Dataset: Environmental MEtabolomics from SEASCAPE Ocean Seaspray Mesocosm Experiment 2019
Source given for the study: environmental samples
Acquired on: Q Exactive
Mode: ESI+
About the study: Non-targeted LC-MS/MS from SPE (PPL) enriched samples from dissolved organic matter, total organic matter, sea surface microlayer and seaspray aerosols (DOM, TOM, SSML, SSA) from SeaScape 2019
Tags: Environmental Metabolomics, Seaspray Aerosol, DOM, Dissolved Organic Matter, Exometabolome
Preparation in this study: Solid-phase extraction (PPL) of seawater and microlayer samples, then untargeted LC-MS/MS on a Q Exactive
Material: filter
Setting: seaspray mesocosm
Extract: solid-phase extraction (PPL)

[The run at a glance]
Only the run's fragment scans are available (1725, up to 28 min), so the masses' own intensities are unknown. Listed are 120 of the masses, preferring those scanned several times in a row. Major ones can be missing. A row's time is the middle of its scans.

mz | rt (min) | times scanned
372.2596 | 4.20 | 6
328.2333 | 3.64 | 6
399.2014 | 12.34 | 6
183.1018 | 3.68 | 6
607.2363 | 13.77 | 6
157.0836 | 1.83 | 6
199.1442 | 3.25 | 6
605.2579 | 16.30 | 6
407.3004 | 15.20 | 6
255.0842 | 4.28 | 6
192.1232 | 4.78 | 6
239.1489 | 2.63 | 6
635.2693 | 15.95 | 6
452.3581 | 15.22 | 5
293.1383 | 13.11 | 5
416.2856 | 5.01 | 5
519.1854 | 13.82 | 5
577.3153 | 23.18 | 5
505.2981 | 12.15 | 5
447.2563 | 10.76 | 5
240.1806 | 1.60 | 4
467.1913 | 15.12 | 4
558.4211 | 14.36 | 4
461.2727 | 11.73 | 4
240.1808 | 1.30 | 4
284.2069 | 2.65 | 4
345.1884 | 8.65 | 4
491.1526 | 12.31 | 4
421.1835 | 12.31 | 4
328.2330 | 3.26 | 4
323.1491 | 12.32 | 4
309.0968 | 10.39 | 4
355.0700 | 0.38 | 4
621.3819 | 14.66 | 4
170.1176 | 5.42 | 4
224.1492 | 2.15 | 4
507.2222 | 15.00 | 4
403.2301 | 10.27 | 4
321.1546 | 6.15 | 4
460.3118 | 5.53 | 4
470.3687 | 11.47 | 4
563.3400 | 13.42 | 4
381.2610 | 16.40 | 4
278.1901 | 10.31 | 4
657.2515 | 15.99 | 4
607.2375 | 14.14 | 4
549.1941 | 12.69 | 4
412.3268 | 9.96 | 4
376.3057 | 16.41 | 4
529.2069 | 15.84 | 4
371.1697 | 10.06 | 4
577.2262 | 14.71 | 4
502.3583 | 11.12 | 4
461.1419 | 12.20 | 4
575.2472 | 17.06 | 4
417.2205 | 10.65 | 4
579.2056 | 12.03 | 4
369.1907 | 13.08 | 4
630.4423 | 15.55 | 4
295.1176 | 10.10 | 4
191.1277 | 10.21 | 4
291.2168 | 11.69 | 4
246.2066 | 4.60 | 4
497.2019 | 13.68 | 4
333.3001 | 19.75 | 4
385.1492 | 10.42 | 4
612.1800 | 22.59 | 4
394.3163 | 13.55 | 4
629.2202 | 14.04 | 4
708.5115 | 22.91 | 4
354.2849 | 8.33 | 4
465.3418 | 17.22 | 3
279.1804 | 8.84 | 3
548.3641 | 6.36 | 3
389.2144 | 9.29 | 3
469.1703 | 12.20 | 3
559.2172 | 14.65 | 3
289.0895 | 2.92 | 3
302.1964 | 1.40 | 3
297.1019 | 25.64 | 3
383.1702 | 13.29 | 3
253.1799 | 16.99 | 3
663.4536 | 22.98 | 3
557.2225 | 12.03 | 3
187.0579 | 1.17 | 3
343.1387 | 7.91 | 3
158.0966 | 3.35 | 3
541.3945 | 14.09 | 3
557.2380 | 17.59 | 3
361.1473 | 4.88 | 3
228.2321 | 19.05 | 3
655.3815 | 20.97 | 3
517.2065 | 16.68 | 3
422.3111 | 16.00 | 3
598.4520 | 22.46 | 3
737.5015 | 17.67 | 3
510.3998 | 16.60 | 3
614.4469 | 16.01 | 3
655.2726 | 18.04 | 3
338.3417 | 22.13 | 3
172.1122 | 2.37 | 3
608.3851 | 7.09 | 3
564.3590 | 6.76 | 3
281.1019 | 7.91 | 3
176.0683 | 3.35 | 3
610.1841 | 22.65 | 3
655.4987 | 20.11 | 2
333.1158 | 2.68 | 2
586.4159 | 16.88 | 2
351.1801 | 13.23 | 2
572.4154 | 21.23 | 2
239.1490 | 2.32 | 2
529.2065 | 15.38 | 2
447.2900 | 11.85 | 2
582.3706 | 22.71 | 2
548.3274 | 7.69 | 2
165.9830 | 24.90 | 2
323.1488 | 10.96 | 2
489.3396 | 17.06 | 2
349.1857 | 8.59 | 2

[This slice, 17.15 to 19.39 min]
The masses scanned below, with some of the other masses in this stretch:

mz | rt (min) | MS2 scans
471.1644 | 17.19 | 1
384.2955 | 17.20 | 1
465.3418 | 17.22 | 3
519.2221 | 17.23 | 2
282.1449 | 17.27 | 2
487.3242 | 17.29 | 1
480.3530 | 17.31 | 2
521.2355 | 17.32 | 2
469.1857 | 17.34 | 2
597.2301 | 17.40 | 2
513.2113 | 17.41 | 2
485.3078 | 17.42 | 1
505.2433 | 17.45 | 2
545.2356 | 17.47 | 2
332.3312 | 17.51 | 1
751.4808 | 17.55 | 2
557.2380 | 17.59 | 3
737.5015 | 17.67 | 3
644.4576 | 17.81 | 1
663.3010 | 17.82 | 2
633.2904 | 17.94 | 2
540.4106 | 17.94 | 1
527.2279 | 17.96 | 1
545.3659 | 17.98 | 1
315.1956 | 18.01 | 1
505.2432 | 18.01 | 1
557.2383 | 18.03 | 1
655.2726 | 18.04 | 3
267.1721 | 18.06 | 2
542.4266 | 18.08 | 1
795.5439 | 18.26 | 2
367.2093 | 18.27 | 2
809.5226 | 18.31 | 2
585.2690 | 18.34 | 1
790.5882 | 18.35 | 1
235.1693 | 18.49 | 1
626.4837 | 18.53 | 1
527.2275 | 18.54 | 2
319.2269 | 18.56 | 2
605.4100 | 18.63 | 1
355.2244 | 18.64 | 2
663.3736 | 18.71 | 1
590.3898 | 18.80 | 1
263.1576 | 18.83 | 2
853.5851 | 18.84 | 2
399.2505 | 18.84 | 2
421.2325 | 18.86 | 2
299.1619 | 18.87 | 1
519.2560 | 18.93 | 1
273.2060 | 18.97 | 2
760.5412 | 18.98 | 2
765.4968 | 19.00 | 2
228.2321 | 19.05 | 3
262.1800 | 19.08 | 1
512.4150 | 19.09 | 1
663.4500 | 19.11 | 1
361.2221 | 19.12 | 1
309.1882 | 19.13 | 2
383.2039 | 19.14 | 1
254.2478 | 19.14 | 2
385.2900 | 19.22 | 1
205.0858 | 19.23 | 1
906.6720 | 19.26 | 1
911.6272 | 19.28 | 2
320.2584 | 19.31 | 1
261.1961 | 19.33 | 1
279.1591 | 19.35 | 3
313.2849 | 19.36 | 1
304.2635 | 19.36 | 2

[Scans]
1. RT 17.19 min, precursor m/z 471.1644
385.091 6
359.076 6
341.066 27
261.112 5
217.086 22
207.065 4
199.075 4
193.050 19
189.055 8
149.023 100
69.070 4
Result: Formula candidates: C25H27O9+ 0.81. Top candidate: [M+H]+ of C25H26O9. Assuming C25H27O9+: assigned product ions: 385.091 C20H17O8+, 359.076 C18H15O8+, 341.066 C18H13O7+, 261.112 C15H17O4+, 217.086 C13H13O3+, 199.075 C13H11O2+, 193.050 C10H9O4+, 189.055 C11H9O3+, 149.023 C8H5O3+, 69.070 C5H9+.

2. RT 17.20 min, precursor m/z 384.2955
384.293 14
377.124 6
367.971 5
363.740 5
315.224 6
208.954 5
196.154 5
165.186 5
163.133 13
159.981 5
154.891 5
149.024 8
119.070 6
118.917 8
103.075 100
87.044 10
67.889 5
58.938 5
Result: By mass alone: 163.133 C8H19O3+, 103.075 C5H11O2+, 87.044 C4H7O2+.

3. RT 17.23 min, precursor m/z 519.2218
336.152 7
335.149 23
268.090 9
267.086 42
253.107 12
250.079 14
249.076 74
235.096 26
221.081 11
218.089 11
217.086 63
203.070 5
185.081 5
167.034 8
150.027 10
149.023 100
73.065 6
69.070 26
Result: Formula candidates: C21H36N4O9P+ 0.09. By mass alone: 73.065 C4H9O+, 69.070 C5H9+.

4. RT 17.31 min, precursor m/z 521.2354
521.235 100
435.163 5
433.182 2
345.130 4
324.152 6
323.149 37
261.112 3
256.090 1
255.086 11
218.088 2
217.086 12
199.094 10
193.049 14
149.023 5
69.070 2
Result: By mass alone: 69.070 C5H9+.

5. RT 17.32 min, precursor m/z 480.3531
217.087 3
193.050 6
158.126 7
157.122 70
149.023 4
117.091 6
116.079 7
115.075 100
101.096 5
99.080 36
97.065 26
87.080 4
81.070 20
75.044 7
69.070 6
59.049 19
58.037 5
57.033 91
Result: Ion C24H50NO8+, likely [M+NH4]+ of C24H46O8; structure open.
Fragment ions: 193.050 C10H9O4+; 157.122 C9H17O2+; 117.091 C6H13O2+; 115.075 C6H11O2+; 101.096 C6H13O+; 99.080 C6H11O+; 97.065 C6H9O+; 81.070 C6H9+; 75.044 C3H7O2+; 69.070 C5H9+; 59.049 C3H7O+; 57.033 C3H5O+

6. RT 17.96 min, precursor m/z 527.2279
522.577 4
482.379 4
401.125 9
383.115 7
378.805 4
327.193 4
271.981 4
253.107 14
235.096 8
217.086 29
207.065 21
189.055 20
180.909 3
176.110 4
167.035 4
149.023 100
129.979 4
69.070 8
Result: Tentative composition C29H35O9+.
Fragment ions: 253.107 C13H17O5+; 235.096 C13H15O4+; 217.086 C13H13O3+; 207.065 C11H11O4+; 189.055 C11H9O3+; 167.035 C8H7O4+; 149.023 C8H5O3+; 69.070 C5H9+

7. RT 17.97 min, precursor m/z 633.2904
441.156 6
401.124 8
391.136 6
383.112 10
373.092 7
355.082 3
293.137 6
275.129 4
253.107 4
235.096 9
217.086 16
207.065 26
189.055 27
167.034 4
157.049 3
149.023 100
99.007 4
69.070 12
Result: Tentative composition C33H45O12+.
Fragment ions: 401.124 C21H21O8+; 383.112 C21H19O7+; 373.092 C19H17O8+; 235.096 C13H15O4+; 217.086 C13H13O3+; 207.065 C11H11O4+; 189.055 C11H9O3+; 149.023 C8H5O3+; 69.070 C5H9+

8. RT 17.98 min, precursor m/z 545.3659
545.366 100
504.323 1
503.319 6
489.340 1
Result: Tentative composition C27H54NaO9+.
Fragment ions: 545.366 C27H54NaO9+ (precursor); 503.319 C24H48NaO9+ (C3H6 lost); 489.340 C24H50NaO8+ (C3H4O lost)

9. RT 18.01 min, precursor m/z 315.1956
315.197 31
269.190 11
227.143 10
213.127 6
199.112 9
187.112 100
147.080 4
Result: Neutral formula C20H26O3 ([M+H]+); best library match 1,4a-dimethyl-9-oxo-7-propan-2-yl-3,4,10,10a-tetrahydro-2H-phenanthrene-1-carboxylic acid, SMILES CC(C)c1ccc2c(c1)C(=O)CC1C(C)(C(=O)O)CCCC21C.
Fragment ions: 315.197 C20H27O3+ (precursor); 269.190 C19H25O+ (CH2O2 lost); 227.143 C16H19O+ (C4H8O2 lost); 213.127 C15H17O+; 199.112 C14H15O+; 187.112 C13H15O+; 147.080 C10H11O+

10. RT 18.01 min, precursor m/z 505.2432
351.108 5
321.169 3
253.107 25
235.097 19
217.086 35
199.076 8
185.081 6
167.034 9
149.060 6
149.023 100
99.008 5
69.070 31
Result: Tentative composition C27H37O9+.
Fragment ions: 351.108 C17H19O8+; 253.107 C13H17O5+; 235.097 C13H15O4+; 217.086 C13H13O3+; 199.076 C13H11O2+; 185.081 C9H13O4+; 167.034 C8H7O4+; 149.060 C9H9O2+; 149.023 C8H5O3+; 99.008 C4H3O3+; 69.070 C5H9+

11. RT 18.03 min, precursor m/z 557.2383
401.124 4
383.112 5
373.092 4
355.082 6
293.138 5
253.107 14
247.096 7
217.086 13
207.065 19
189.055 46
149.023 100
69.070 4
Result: Tentative composition C30H37O10+.
Fragment ions: 383.112 C21H19O7+; 373.092 C19H17O8+; 355.082 C19H15O7+; 293.138 C16H21O5+; 253.107 C13H17O5+; 247.096 C14H15O4+; 217.086 C13H13O3+; 207.065 C11H11O4+; 189.055 C11H9O3+; 149.023 C8H5O3+

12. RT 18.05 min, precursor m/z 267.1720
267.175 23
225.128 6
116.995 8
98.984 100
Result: Ion C12H28O4P+, likely [M+H]+ of C12H27O4P; structure open. A better scan would help confirm this.
Chance of each structure for C12H27O4P [M+H]+: Tributyl phosphate, CCCCOP(=O)(OCCCC)OCCCC, p=0.16; none of these, p=0.84
Fragment ions: 98.984 H4O4P+

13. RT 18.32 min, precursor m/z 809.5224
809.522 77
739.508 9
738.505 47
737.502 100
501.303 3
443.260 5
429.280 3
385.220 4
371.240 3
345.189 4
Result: Ion C39H78NaO15+, likely [M+Na]+ of C39H78O15; structure open. This ion alone may not settle the call.
Fragment ions: 809.522 C39H78NaO15+ (precursor); 385.220 C18H34NaO7+; 345.189 C15H30NaO7+

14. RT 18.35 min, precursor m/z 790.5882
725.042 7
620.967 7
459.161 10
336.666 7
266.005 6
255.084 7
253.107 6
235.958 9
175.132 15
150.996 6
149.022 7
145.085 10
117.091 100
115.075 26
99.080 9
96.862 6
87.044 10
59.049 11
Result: [M+NH4]+ of C39H80O14, probably CC(O)COC(C)COC(C)COC(C)COC(C)COC(C)COC(C)COC(C)COC(C)COC(C)COC(C)COC(C)COC(C)CO. Class: Organooxygen compounds.
Chance of each structure for C39H80O14 [M+NH4]+: CC(O)COC(C)COC(C)COC(C)COC(C)COC(C)COC(C)COC(C)COC(C)COC(C)COC(C)COC(C)COC(C)CO, p=0.71; none of these, p=0.29
Fragment ions: 253.107 C13H17O5+; 175.132 C9H19O3+; 149.022 C8H5O3+; 145.085 C7H13O3+; 117.091 C6H13O2+; 115.075 C6H11O2+; 99.080 C6H11O+; 87.044 C4H7O2+; 59.049 C3H7O+

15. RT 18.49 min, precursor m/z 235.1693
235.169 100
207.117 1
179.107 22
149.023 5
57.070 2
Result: [M+H]+ of C15H22O2, probably 3,5-Ditert-butyl-4-hydroxybenzaldehyde, CC(C)(C)c1cc(C=O)cc(C(C)(C)C)c1O.
Chance of each structure for C15H22O2 [M+H]+: 3,5-Ditert-butyl-4-hydroxybenzaldehyde, CC(C)(C)c1cc(C=O)cc(C(C)(C)C)c1O, p=0.87; 3,5-Di-tert-butylsalicylaldehyde, CC(C)(C)c1cc(C=O)c(O)c(C(C)(C)C)c1, p=0.05; none of these, p=0.08
Fragment ions: 235.169 C15H23O2+ (precursor); 179.107 C11H15O2+ (C4H8 lost); 57.070 C4H9+

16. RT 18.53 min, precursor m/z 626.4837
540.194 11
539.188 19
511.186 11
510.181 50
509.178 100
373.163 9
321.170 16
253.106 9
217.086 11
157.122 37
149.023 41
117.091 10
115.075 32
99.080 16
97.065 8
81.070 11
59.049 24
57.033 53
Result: Tentative composition C32H68NO10+. Class: Organooxygen compounds. A better scan would help confirm this.
Fragment ions: 321.170 C18H25O5+; 217.086 C13H13O3+; 157.122 C9H17O2+; 149.023 C8H5O3+; 117.091 C6H13O2+; 115.075 C6H11O2+; 99.080 C6H11O+; 97.065 C6H9O+; 81.070 C6H9+; 59.049 C3H7O+; 57.033 C3H5O+

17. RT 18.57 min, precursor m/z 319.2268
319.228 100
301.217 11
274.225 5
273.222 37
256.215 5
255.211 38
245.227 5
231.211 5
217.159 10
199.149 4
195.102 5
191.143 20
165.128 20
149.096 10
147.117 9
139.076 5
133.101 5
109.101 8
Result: Level 3: related to the [M+H-H2O]+ ion of 7-hydroxy-1,4a-dimethyl-9-oxo-7-propan-2-yl-2,3,4,4b,5,6,10,10a-octahydrophenanthrene-1-carboxylic acid, CC(C)C1(O)C=C2C(=O)CC3C(C)(C(=O)O)CCCC3(C)C2CC1, with +H2 (+2.0157 Da). 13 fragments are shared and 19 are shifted. That gives C20H31O3+. Suggests two more hydrogens (a reduced form). The formula is firmer than the structure.
Fragment ions: 319.228 C20H31O3+ (precursor); 301.217 C20H29O2+ (H2O lost); 273.222 C19H29O+ (CH2O2 lost); 255.211 C19H27+ (CH2O2 + H2O lost); 245.227 C18H29+ (C2H2O3 lost); 231.211 C17H27+ (C3H4O3 lost); 217.159 C15H21O+; 199.149 C15H19+; 191.143 C13H19O+; 165.128 C11H17O+; 149.096 C10H13O+; 147.117 C11H15+; 139.076 C8H11O2+; 133.101 C10H13+; 109.101 C8H13+

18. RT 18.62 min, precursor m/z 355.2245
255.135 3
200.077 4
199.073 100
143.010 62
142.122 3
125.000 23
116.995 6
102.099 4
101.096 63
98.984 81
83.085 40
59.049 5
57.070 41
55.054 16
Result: Ion C16H36O6P+, likely [M+H]+ of C16H35O6P; structure open.
Chance of each structure for C16H35O6P [M+H]+: CCCCOCCOP(=O)(OCCCC)OCCOCCCC (in silico), p=0.22; none of these, p=0.78
Fragment ions: 199.073 C6H16O5P+; 143.010 C2H8O5P+; 125.000 C2H6O4P+; 101.096 C6H13O+; 98.984 H4O4P+; 83.085 C6H11+; 59.049 C3H7O+; 57.070 C4H9+; 55.054 C4H7+

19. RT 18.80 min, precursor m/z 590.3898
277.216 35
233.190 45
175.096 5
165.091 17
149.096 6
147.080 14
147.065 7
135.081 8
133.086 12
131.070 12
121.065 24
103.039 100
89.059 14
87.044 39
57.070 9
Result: Ion C30H56NO10+, likely [M+NH4]+ of C30H52O10; structure open.
Chance of each structure for C30H52O10 [M+NH4]+: CC(C)(C)CC(C)(C)c1ccc(OCCOCCOCCOCCOCCOCCOCCOCC(=O)O)cc1 (in silico), p=0.20; CCCCCCCCc1ccc(OCCOCCOCCOCCOCCOCCOCCOCC(=O)O)cc1, p=0.08; none of these, p=0.72
Fragment ions: 277.216 C18H29O2+; 233.190 C16H25O+; 175.096 C8H15O4+; 165.091 C10H13O2+; 149.096 C10H13O+; 147.080 C10H11O+; 147.065 C6H11O4+; 135.081 C9H11O+; 133.086 C6H13O3+; 131.070 C6H11O3+; 121.065 C8H9O+; 103.039 C4H7O3+; 89.059 C4H9O2+; 87.044 C4H7O2+; 57.070 C4H9+

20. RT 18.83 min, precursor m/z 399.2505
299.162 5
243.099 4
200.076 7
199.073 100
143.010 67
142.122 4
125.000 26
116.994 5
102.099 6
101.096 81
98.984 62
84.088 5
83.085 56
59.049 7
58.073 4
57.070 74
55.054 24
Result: [M+H]+ of Tri(butoxyethyl)phosphate (C18H39O7P); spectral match. C(C)CCOCCOP(=O)(OCCOCCCC)OCCOCCCC.
Fragment ions: 299.162 C12H28O6P+; 243.099 C8H20O6P+; 199.073 C6H16O5P+; 143.010 C2H8O5P+; 125.000 C2H6O4P+; 101.096 C6H13O+; 98.984 H4O4P+; 83.085 C6H11+; 59.049 C3H7O+; 57.070 C4H9+; 55.054 C4H7+

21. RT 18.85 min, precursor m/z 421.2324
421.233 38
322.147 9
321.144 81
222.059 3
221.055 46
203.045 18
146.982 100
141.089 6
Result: Appears at about the same time as scan 20, and together they fit one molecule, C18H39O7P, as [M+H]+ there and [M+Na]+ here. The ion is then C18H39NaO7P+.
Chance of each structure for C18H39O7P [M+Na]+: Tri(butoxyethyl)phosphate, CCCCOCCOP(=O)(OCCOCCCC)OCCOCCCC, p=0.17; none of these, p=0.83
Fragment ions: 421.233 C18H39NaO7P+ (precursor); 321.144 C12H27NaO6P+; 221.055 C6H15NaO5P+; 203.045 C6H13NaO4P+; 146.982 C2H5NaO4P+; 141.089 C6H14NaO2+

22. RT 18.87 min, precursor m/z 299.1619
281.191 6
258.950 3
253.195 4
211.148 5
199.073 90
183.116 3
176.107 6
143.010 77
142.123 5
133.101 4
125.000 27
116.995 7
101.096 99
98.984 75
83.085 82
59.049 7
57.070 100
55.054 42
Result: Neutral formula C12H27O6P ([M+H]+); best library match Bis(2-butoxyethyl) hydrogen phosphate, SMILES CCCCOCCOP(=O)(O)OCCOCCCC.
Fragment ions: 199.073 C6H16O5P+; 143.010 C2H8O5P+; 101.096 C6H13O+; 98.984 H4O4P+; 83.085 C6H11+; 59.049 C3H7O+; 57.070 C4H9+; 55.054 C4H7+

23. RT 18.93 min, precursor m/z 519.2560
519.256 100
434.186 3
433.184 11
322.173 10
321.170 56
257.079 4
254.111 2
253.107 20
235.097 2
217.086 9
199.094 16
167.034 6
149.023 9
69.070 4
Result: Tentative composition C26H40NaO9+.
Fragment ions: 519.256 C26H40NaO9+ (precursor); 433.184 C21H30NaO8+ (C5H10O lost); 321.170 C18H25O5+; 257.079 C13H14NaO4+; 253.107 C13H17O5+; 217.086 C13H13O3+; 199.094 C8H16NaO4+; 167.034 C8H7O4+; 149.023 C8H5O3+; 69.070 C5H9+

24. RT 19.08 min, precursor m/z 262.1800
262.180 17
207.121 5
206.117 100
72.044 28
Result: Ion C16H24NO2+, likely [M+H]+ of C16H23NO2; structure open.
Fragment ions: 262.180 C16H24NO2+ (precursor); 206.117 C12H16NO2+ (C4H8 lost); 72.044 C3H6NO+

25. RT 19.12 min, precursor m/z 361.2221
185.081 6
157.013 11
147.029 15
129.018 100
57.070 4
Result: [M+H]+ of C18H32O7, probably Tributyl citrate, CCCCOC(=O)CC(O)(CC(=O)OCCCC)C(=O)OCCCC. Class: Carboxylic acids and derivatives.
Chance of each structure for C18H32O7 [M+H]+: Tributyl citrate, CCCCOC(=O)CC(O)(CC(=O)OCCCC)C(=O)OCCCC, p=0.81; tris(2-methylpropyl) 2-hydroxypropane-1,2,3-tricarboxylate, CC(C)COC(=O)CC(O)(CC(=O)OCC(C)C)C(=O)OCC(C)C, p=0.05; none of these, p=0.14
Fragment ions: 185.081 C9H13O4+; 157.013 C6H5O5+; 147.029 C5H7O5+; 129.018 C5H5O4+

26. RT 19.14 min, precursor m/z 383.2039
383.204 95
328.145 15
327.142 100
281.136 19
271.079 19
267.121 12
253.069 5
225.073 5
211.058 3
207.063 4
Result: Elutes with scan 25, and together they fit one molecule, C18H32O7, as [M+H]+ there and [M+Na]+ here. [M+Na]+ of C18H32O7, probably Tributyl citrate, CCCCOC(=O)CC(O)(CC(=O)OCCCC)C(=O)OCCCC. Class: Carboxylic acids and derivatives.
Chance of each structure for C18H32O7 [M+Na]+: Tributyl citrate, CCCCOC(=O)CC(O)(CC(=O)OCCCC)C(=O)OCCCC, p=0.86; tris(2-methylpropyl) 2-hydroxypropane-1,2,3-tricarboxylate, CC(C)COC(=O)CC(O)(CC(=O)OCC(C)C)C(=O)OCC(C)C, p=0.06; none of these, p=0.08
Fragment ions: 383.204 C18H32NaO7+ (precursor); 327.142 C14H24NaO7+ (C4H8 lost); 281.136 C13H22NaO5+; 271.079 C10H16NaO7+; 267.121 C12H20NaO5+; 253.069 C10H14NaO6+; 225.073 C9H14NaO5+; 207.063 C9H12NaO4+

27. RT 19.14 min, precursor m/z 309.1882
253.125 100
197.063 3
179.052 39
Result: Tentative composition C18H29O2S+.
Fragment ions: 253.125 C14H21O2S+ (C4H8 lost); 179.052 C10H11OS+

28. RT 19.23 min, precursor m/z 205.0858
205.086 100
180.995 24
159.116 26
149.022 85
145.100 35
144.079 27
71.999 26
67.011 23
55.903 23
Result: Tentative composition C12H13O3+. A better scan would help confirm this.

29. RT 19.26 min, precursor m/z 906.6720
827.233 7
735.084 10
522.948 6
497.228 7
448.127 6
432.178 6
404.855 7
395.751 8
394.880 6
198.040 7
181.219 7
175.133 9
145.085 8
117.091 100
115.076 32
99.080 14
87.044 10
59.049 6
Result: Tentatively CC(O)COC(C)COC(C)COC(C)COC(C)COC(C)COC(C)COC(C)COC(C)COC(C)COC(C)COC(C)COC(C)COC(C)COC(C)CO (C45H92O16, [M+NH4]+). A better scan would help confirm this.
Chance of each structure for C45H92O16 [M+NH4]+: CC(O)COC(C)COC(C)COC(C)COC(C)COC(C)COC(C)COC(C)COC(C)COC(C)COC(C)COC(C)COC(C)COC(C)COC(C)CO, p=0.64; none of these, p=0.36
Fragment ions: 198.040 C8H8NO5+; 175.133 C9H19O3+; 145.085 C7H13O3+; 117.091 C6H13O2+; 115.076 C6H11O2+; 99.080 C6H11O+; 87.044 C4H7O2+; 59.049 C3H7O+

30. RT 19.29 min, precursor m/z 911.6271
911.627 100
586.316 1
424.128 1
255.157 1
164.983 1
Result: Appears at about the same time as scan 29, and together they fit one molecule, C45H92O16, as [M+NH4]+ there and [M+Na]+ here. The ion is then C45H92NaO16+.

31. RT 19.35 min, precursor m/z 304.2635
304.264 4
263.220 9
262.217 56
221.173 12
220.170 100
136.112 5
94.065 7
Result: Ion C20H34NO+, likely [M+H]+ of C20H33NO; structure open.
Chance of each structure for C20H33NO [M+H]+: CCCCCCCC(=O)Nc1c(C(C)C)cccc1C(C)C (in silico), p=0.16; none of these, p=0.84
Fragment ions: 304.264 C20H34NO+ (precursor); 262.217 C17H28NO+ (C3H6 lost); 220.170 C14H22NO+ (C6H12 lost); 136.112 C9H14N+; 94.065 C6H8N+

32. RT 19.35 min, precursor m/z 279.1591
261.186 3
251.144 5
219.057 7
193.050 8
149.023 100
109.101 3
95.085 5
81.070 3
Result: Ion C16H23O4+, likely [M+H]+ of C16H22O4; structure open.
Fragment ions: 193.050 C10H9O4+ (C6H14 lost); 149.023 C8H5O3+; 95.085 C7H11+

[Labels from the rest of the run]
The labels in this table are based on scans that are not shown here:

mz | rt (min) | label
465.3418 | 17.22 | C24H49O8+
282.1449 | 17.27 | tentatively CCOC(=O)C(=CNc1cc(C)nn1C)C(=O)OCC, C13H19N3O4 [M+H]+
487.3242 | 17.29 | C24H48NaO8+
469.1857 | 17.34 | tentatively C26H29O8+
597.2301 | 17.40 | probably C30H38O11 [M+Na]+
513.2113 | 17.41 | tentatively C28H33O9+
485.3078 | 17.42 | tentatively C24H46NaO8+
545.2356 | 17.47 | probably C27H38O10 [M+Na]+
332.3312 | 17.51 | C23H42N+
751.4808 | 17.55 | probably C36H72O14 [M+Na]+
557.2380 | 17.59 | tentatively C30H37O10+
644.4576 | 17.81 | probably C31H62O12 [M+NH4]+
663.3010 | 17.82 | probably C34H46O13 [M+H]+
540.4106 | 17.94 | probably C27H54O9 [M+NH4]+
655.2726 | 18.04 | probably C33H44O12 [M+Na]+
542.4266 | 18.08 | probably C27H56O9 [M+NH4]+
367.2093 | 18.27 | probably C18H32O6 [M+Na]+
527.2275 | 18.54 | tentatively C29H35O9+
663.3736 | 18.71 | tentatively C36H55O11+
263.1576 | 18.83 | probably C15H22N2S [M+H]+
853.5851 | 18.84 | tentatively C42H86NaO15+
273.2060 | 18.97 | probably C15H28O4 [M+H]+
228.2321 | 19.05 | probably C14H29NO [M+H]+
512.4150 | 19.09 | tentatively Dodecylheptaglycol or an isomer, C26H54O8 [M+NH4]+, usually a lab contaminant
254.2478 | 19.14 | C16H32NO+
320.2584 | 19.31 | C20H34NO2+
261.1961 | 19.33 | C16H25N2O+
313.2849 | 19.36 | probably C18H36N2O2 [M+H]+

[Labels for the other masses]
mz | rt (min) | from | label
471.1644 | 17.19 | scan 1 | unknown
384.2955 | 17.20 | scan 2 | unknown
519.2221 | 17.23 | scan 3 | unknown
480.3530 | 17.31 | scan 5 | probably C24H46O8 [M+NH4]+
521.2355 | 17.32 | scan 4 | unknown
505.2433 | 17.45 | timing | probably [M+H-H2O]+ of the molecule that gives 545.2356 (C27H38O10)
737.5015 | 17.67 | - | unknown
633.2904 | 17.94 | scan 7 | tentatively C33H45O12+
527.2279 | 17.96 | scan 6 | tentatively C29H35O9+
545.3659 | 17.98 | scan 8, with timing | probably [M+Na]+ of the molecule that gives 540.4106 (C27H54O9)
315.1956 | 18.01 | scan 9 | putatively 1,4a-dimethyl-9-oxo-7-propan-2-yl-3,4,10,10a-tetrahydro-2H-phenanthrene-1-carboxylic acid, C20H26O3 [M+H]+
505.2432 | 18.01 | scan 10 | tentatively C27H37O9+
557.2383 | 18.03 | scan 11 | tentatively C30H37O10+
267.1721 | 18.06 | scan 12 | probably C12H27O4P [M+H]+
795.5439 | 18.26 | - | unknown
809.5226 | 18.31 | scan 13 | probably C39H78O15 [M+Na]+
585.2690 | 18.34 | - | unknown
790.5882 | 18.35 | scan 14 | likely CC(O)COC(C)COC(C)COC(C)COC(C)COC(C)COC(C)COC(C)COC(C)COC(C)COC(C)COC(C)COC(C)CO, C39H80O14 [M+NH4]+, usually a lab contaminant
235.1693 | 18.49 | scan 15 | likely 3,5-Ditert-butyl-4-hydroxybenzaldehyde, C15H22O2 [M+H]+, usually a lab contaminant
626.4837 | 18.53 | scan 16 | tentatively C32H68NO10+
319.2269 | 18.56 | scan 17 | C20H31O3+
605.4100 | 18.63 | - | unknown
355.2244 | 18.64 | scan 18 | probably C16H35O6P [M+H]+
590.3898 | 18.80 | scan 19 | probably C30H52O10 [M+NH4]+
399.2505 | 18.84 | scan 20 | putatively Tri(butoxyethyl)phosphate, C18H39O7P [M+H]+, usually a lab contaminant
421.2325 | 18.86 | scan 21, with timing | probably [M+Na]+ of the molecule that gives 399.2505 (putatively Tri(butoxyethyl)phosphate), usually a lab contaminant
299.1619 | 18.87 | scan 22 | putatively Bis(2-butoxyethyl) hydrogen phosphate, C12H27O6P [M+H]+, usually a lab contaminant
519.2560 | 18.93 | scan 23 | tentatively C26H40NaO9+
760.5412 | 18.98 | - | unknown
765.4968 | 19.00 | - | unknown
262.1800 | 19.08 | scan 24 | probably C16H23NO2 [M+H]+
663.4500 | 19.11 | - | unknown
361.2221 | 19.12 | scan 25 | likely Tributyl citrate, C18H32O7 [M+H]+, usually a lab contaminant
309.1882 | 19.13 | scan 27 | tentatively C18H29O2S+
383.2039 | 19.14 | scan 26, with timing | probably [M+Na]+ of the molecule that gives 361.2221 (likely Tributyl citrate), usually a lab contaminant
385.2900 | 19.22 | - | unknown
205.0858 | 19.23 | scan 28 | tentatively C12H13O3+
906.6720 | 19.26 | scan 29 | tentatively CC(O)COC(C)COC(C)COC(C)COC(C)COC(C)COC(C)COC(C)COC(C)COC(C)COC(C)COC(C)COC(C)COC(C)COC(C)CO, C45H92O16 [M+NH4]+, usually a lab contaminant
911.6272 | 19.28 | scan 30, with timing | probably [M+Na]+ of the molecule that gives 906.6720 (C45H92O16), usually a lab contaminant
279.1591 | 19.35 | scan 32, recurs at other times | probably C16H22O4 [M+H]+ (perhaps background, or a peak's tail)
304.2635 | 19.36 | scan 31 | probably C20H33NO [M+H]+

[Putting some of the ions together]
- At 17.47 min, 2 masses probably come from one molecule, C27H38O10: 545.2356 [M+Na]+ and 505.2433 [M+H-H2O]+.
- At 17.94 min, 2 masses probably come from one molecule, C27H54O9: 540.4106 [M+NH4]+ and 545.3659 [M+Na]+.
- At 18.84 min, 2 masses probably come from one molecule, putatively Tri(butoxyethyl)phosphate (C18H39O7P), usually a lab contaminant: 399.2505 [M+H]+ and 421.2325 [M+Na]+.
- At 19.12 min, 2 masses probably come from one molecule, likely Tributyl citrate (C18H32O7), usually a lab contaminant: 361.2221 [M+H]+ and 383.2039 [M+Na]+.
- At 19.26 min, 2 masses probably come from one molecule, tentatively CC(O)COC(C)COC(C)COC(C)COC(C)COC(C)COC(C)COC(C)COC(C)COC(C)COC(C)COC(C)COC(C)COC(C)COC(C)CO (C45H92O16), usually a lab contaminant: 906.6720 [M+NH4]+ and 911.6272 [M+Na]+.